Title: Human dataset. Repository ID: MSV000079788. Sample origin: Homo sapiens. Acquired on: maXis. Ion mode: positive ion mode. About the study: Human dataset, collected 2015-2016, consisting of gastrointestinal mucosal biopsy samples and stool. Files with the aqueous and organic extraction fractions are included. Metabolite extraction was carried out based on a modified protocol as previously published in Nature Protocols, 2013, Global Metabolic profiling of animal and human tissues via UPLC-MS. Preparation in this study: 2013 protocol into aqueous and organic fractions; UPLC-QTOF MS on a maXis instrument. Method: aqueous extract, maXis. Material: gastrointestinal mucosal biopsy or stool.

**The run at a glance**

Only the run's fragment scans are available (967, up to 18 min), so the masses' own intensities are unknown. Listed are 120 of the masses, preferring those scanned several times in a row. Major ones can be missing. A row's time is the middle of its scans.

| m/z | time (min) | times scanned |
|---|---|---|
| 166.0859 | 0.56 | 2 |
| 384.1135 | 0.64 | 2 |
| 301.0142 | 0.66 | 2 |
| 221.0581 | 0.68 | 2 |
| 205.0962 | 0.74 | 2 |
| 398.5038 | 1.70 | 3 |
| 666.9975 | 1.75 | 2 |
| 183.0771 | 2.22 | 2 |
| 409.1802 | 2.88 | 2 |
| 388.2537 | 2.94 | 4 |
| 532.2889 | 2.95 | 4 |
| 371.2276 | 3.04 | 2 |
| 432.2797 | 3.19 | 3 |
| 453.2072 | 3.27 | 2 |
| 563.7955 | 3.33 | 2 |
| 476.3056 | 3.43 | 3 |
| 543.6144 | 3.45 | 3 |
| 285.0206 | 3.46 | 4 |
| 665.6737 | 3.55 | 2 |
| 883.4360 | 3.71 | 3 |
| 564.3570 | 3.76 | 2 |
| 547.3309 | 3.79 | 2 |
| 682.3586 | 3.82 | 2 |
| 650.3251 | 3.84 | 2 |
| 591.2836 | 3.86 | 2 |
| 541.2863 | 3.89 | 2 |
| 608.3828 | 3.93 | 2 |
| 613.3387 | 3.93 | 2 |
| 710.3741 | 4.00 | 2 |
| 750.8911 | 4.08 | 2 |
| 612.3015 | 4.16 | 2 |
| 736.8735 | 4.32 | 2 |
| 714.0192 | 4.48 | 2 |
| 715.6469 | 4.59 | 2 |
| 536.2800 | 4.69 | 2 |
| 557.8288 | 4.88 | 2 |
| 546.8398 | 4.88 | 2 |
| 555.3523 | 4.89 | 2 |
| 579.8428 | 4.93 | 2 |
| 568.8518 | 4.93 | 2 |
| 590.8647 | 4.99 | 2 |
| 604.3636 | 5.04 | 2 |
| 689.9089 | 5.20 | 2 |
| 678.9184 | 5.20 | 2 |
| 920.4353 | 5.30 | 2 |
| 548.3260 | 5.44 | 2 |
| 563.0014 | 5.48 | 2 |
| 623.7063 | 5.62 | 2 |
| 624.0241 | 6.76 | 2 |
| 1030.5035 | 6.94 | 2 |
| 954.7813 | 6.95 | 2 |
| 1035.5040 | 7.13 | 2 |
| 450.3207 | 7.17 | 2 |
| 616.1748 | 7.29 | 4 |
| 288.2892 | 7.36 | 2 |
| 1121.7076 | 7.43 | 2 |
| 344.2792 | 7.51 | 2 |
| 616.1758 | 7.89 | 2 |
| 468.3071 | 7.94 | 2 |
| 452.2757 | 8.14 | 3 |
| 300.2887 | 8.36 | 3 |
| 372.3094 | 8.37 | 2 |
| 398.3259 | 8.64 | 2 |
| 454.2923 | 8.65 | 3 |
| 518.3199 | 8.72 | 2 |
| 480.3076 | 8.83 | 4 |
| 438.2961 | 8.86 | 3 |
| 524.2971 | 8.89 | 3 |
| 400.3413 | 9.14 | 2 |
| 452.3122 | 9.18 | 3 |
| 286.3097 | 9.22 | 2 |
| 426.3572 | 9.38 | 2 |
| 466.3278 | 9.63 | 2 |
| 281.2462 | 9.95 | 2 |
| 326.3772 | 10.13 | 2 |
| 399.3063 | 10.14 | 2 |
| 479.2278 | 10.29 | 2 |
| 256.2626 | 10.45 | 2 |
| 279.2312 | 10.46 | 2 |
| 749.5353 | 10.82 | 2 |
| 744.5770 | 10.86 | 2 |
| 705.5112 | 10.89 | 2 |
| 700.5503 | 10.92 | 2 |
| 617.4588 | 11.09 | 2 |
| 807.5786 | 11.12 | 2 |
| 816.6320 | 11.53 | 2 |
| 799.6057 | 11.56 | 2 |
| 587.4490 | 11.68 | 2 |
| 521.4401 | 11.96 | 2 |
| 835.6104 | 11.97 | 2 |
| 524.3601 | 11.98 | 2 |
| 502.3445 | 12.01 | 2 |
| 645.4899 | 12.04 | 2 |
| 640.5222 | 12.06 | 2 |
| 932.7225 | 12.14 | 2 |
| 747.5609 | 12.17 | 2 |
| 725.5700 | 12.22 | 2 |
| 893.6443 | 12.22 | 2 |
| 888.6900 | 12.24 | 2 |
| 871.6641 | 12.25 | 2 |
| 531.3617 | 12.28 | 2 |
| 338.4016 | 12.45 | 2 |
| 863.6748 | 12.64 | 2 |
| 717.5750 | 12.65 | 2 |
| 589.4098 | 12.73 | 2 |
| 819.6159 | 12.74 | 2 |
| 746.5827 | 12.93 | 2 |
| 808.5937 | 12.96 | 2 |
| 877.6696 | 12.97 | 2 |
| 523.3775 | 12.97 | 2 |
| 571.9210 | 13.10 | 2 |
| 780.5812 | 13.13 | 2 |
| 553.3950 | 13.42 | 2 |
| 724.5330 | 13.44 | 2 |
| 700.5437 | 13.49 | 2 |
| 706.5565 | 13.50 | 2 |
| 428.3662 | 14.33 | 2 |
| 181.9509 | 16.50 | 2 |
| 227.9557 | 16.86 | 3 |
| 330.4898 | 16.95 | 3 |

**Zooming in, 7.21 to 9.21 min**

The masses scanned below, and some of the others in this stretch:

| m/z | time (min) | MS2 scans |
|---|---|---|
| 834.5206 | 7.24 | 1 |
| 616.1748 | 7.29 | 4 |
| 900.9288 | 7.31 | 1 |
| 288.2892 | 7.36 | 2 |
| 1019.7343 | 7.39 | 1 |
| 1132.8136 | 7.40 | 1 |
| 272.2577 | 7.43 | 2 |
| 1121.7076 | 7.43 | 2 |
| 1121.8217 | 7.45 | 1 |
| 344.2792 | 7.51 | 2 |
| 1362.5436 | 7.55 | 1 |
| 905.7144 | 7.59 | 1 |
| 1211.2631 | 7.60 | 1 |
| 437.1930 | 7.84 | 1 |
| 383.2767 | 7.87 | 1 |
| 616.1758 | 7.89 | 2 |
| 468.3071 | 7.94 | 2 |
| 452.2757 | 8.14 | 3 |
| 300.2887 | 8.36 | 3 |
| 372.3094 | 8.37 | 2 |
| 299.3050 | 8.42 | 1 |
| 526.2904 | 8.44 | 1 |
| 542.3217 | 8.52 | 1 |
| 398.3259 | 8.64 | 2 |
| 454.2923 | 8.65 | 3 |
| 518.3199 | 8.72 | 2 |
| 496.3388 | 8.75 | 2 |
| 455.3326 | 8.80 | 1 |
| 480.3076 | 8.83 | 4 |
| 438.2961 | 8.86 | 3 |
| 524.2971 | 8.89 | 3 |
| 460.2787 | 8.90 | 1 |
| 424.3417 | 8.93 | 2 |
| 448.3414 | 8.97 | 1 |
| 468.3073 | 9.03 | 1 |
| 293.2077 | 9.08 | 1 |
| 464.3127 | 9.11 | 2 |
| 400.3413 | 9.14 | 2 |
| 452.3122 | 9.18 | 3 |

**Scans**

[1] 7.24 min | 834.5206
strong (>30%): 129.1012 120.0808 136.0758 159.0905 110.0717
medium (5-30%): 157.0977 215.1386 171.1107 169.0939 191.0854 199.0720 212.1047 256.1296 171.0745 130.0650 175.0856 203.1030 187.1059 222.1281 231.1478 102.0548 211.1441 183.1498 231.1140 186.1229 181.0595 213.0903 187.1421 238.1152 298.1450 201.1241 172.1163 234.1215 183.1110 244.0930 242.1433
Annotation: Small ions: 130.0650 C9H8N+, 120.0808 C8H10N+, 102.0548 C4H8NO2+. Often a marker: 130.0650 (indole methylene), 120.0808 (phenylalanine immonium); isomers are possible. No confident formula. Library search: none.

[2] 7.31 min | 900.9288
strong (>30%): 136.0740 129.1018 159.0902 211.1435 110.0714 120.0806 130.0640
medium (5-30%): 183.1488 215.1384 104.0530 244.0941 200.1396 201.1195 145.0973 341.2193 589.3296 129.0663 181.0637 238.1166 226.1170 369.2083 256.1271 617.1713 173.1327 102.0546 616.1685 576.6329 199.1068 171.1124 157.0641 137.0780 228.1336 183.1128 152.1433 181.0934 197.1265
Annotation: Small ions: 173.1327 C13H17+, 152.1433 C10H18N+, 120.0806 C8H10N+, 102.0546 C4H8NO2+. Often a marker: 120.0806 (phenylalanine immonium); isomers are possible. No confident formula. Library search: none.

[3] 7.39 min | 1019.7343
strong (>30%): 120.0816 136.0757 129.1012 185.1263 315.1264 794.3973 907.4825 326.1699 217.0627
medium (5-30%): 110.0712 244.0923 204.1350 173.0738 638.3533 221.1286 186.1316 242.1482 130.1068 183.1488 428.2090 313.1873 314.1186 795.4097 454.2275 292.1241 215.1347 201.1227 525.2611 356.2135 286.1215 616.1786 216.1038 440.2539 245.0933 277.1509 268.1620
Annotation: Small ions: 120.0816 C8H10N+. Often a marker: 120.0816 (phenylalanine immonium); isomers are possible. No confident formula. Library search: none.

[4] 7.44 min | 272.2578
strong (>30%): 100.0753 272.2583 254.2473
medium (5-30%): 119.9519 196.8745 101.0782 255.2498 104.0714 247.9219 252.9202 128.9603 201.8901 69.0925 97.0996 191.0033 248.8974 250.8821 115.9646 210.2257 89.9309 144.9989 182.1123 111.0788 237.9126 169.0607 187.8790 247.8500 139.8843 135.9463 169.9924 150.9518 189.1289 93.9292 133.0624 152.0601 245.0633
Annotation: C16H34NO2+; most likely C16H33NO2 as [M+H]+. No structure assigned. (p = 0.75).
Annotated peaks:
97.0996 C7H13+
100.0753 C5H10NO+
104.0714 C4H10NO2+
111.0788 C7H11O+
254.2473 C16H32NO+ (H2O lost)
272.2583 C16H34NO2+ (precursor)

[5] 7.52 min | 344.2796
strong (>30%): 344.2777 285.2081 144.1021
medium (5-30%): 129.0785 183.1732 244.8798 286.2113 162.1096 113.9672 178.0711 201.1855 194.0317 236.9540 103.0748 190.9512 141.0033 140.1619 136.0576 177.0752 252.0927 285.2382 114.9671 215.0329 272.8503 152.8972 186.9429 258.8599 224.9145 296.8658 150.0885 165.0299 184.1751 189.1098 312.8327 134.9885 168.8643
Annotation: The ion is C19H38NO4+.

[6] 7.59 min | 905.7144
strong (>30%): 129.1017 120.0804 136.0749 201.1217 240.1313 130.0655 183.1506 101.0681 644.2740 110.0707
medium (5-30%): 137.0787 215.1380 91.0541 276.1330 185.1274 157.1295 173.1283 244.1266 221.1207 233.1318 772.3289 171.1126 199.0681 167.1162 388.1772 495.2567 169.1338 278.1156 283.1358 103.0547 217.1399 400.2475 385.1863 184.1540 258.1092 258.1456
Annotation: Small ions: 130.0655 C9H8N+, 120.0804 C8H10N+, 103.0547 C8H7+, 91.0541 C7H7+. Often a marker: 130.0655 (indole methylene), 120.0804 (phenylalanine immonium), 91.0541 (benzyl or tropylium); isomers are possible. No confident formula. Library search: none.

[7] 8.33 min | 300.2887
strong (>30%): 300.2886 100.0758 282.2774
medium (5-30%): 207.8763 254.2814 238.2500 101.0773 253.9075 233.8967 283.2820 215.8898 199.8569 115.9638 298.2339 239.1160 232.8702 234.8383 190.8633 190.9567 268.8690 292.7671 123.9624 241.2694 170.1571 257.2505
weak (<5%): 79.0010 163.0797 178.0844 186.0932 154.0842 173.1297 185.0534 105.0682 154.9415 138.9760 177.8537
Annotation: A weak lead: SPB 18:1;O2, C18H37NO2, [M+H]+. (p = 0.58).
Annotated peaks:
100.0758 C5H10NO+
105.0682 C8H9+
254.2814 C17H36N+ (CH2O2 lost)
282.2774 C18H36NO+ (H2O lost)
300.2886 C18H38NO2+ (precursor)

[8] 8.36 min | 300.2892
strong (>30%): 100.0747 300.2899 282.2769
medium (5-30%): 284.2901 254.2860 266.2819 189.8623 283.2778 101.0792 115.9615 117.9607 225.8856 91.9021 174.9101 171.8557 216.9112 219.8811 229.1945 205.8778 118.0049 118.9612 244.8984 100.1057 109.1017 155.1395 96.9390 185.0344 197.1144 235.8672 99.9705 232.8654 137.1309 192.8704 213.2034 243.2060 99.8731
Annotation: A weak lead: SPB 18:1;O2, C18H37NO2, [M+H]+. (p = 0.58).
Annotated peaks:
100.0747 C5H10NO+
109.1017 C8H13+
137.1309 C10H17+
282.2769 C18H36NO+ (H2O lost)
300.2899 C18H38NO2+ (precursor)

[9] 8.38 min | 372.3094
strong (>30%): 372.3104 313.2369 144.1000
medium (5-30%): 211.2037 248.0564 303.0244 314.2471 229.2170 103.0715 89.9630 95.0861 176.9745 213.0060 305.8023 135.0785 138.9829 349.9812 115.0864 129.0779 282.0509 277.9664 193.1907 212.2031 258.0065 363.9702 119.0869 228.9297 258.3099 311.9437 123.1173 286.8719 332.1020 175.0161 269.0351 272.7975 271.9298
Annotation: The ion is C21H42NO4+.

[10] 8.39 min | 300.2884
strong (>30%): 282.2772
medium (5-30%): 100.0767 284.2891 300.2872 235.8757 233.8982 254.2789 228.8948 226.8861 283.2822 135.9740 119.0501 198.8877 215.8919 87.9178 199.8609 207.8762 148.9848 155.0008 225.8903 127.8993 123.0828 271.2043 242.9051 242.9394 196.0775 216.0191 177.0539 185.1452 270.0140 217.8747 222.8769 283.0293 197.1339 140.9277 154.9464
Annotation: The ion is C18H38NO2+. (p = 1.00).
Annotated peaks:
100.0767 C5H10NO+
282.2772 C18H36NO+ (H2O lost)
300.2872 C18H38NO2+ (precursor)

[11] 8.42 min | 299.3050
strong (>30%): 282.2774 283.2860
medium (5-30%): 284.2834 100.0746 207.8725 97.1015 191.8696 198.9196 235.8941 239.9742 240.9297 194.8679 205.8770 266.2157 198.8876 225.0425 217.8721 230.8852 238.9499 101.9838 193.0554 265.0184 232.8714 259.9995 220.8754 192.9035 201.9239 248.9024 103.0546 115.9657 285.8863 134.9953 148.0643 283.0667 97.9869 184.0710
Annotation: The ion is C18H39N2O+. (p = 0.93).
Annotated peaks:
97.1015 C7H13+
100.0746 C5H10NO+
282.2774 C18H36NO+ (NH3 lost)

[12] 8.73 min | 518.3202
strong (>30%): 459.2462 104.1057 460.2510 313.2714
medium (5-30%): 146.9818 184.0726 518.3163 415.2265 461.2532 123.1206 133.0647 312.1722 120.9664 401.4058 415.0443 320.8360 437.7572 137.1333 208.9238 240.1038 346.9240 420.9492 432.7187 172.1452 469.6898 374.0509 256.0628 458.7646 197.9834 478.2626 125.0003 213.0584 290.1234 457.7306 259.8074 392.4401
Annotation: Probably LPC 16:0, C24H50NO7P, as [M+Na]+. (p = 0.89).
Annotated peaks:
104.1057 C5H14NO+
133.0647 C9H9O+
137.1333 C10H17+
146.9818 C2H5NaO4P+
313.2714 C19H37O3+
459.2462 C21H41NaO7P+ (C3H9N lost)
518.3163 C24H50NNaO7P+ (precursor)

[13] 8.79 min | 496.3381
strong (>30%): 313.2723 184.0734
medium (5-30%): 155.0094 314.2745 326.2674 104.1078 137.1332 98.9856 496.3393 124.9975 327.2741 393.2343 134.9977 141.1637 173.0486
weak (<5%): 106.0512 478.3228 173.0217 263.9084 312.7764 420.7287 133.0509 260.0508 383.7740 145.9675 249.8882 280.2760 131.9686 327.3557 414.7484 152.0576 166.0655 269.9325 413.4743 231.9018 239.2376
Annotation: Appears at about the same time as scan 12, and together they fit one molecule, C24H50NO7P, as [M+Na]+ there and [M+H]+ here. lysophosphatidylcholine; LPC 16:0; C24H50NO7P; [M+H]+.
Annotated peaks:
104.1078 C5H14NO+
137.1332 C10H17+
141.1637 C10H21+
155.0094 C3H8O5P+
166.0655 C12H8N+
184.0734 C5H15NO4P+
239.2376 C16H31O+
313.2723 C19H37O3+
326.2674 C19H36NO3+
496.3393 C24H51NO7P+ (precursor)

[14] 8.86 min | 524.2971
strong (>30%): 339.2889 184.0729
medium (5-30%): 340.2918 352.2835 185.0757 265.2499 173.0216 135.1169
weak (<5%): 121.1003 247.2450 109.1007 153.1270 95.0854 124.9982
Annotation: Probably LPS 18:1, C24H46NO9P, as [M+H]+. (p = 0.80).
Annotated peaks:
121.1003 C9H13+
135.1169 C10H15+
184.0729 C5H15NO4P+
265.2499 C18H33O+
339.2889 C21H39O3+
352.2835 C21H38NO3+

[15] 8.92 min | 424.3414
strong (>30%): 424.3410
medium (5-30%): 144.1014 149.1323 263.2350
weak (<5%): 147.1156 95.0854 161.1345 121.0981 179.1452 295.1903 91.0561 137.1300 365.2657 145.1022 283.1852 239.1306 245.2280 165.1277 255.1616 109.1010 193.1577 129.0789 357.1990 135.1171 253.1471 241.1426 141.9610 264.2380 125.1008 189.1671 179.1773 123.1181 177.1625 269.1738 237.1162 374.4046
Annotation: The ion is C25H46NO4+. (p = 0.97).
Annotated peaks:
95.0854 C7H11+
109.1010 C8H13+
135.1171 C10H15+
144.1014 C7H14NO2+
147.1156 C11H15+
149.1323 C11H17+
165.1277 C11H17O+
177.1625 C13H21+
179.1773 C13H23+
193.1577 C13H21O+
241.1426 C13H21O4+
263.2350 C18H31O+
269.1738 C15H25O4+
295.1903 C17H27O4+
365.2657 C22H37O4+ (C3H9N lost)
424.3410 C25H46NO4+ (precursor)

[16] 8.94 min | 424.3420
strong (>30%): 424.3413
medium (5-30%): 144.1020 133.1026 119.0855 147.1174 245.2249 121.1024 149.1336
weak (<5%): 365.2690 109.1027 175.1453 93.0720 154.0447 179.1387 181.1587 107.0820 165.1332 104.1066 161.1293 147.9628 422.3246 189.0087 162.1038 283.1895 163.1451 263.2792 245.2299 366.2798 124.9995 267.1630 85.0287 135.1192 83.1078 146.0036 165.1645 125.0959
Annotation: The ion is C25H46NO4+. This scan alone may not settle the call.

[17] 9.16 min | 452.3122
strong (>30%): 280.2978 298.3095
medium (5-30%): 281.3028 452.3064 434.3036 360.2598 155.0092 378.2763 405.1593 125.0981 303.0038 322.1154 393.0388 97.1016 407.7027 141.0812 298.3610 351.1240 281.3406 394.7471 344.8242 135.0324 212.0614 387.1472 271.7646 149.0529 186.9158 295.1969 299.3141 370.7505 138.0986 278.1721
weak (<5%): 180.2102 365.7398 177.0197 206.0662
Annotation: Ion formula probably C22H47NO6P+. (p = 0.80).
Annotated peaks:
97.1016 C7H13+
155.0092 C3H8O5P+
280.2978 C19H38N+
298.3095 C19H40NO+
378.2763 C19H41NO4P+ (C3H6O2 lost)
434.3036 C22H45NO5P+ (H2O lost)

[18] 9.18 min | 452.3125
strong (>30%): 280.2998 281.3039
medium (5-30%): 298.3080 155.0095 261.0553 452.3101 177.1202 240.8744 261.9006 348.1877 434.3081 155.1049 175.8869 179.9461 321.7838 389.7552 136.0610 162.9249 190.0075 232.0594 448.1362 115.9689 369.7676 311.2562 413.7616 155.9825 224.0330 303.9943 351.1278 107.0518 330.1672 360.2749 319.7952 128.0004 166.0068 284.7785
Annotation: C22H47NO6P+; most likely C22H46NO6P as [M+H]+. No structure assigned. (p = 0.91). Class: Glycerophospholipids. This scan alone may not settle the call.
Annotated peaks:
155.0095 C3H8O5P+
155.1049 C9H15O2+
280.2998 C19H38N+
298.3080 C19H40NO+
311.2562 C19H35O3+
452.3101 C22H47NO6P+ (precursor)

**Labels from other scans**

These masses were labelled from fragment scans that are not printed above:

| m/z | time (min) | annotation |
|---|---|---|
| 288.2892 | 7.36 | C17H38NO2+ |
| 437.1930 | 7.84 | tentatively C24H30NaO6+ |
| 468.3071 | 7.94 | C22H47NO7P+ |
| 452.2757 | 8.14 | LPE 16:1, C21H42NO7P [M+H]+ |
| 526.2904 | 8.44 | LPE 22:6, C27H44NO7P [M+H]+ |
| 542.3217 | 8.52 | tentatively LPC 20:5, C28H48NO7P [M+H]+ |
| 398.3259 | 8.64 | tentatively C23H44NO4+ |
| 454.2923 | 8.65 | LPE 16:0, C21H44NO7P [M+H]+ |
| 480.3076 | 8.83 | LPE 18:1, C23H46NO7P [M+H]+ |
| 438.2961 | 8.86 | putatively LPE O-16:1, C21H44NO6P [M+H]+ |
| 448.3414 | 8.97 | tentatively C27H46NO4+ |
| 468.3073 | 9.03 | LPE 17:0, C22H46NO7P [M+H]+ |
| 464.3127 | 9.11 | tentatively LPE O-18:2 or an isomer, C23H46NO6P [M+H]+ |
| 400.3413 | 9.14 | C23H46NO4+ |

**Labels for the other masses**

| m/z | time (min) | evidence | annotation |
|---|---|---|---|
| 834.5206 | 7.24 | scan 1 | unlabelled |
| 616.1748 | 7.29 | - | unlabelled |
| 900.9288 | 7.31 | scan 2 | unlabelled |
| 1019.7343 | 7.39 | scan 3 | unlabelled |
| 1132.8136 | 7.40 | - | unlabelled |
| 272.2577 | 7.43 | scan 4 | probably C16H33NO2 [M+H]+ |
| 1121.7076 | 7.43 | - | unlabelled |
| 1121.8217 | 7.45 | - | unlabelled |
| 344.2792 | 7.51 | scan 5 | probably C19H38NO4+ |
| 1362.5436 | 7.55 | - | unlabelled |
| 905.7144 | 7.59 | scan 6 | unlabelled |
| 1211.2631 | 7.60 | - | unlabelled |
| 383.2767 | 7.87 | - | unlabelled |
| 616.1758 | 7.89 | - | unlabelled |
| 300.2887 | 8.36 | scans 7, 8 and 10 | tentatively SPB 18:1;O2, C18H37NO2 [M+H]+ |
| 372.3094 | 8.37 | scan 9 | probably C21H42NO4+ |
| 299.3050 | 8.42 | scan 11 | C18H39N2O+ |
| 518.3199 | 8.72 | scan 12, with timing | probably [M+Na]+ of the molecule that gives 496.3388 (LPC 16:0) |
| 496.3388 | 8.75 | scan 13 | LPC 16:0, C24H50NO7P [M+H]+ |
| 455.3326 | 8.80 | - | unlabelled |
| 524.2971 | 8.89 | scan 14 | likely LPS 18:1, C24H46NO9P [M+H]+ |
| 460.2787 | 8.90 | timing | probably [M+Na]+ of the molecule that gives 438.2961 (putatively LPE O-16:1) |
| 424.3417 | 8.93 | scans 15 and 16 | C25H46NO4+ |
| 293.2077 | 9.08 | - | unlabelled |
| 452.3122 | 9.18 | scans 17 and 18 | probably C22H46NO6P [M+H]+ |

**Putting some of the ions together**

- At 8.75 min, 2 masses probably come from one molecule, LPC 16:0 (C24H50NO7P): 496.3388 [M+H]+ and 518.3199 [M+Na]+.
- At 8.86 min, 2 masses probably come from one molecule, putatively LPE O-16:1 (C21H44NO6P): 438.2961 [M+H]+ and 460.2787 [M+Na]+.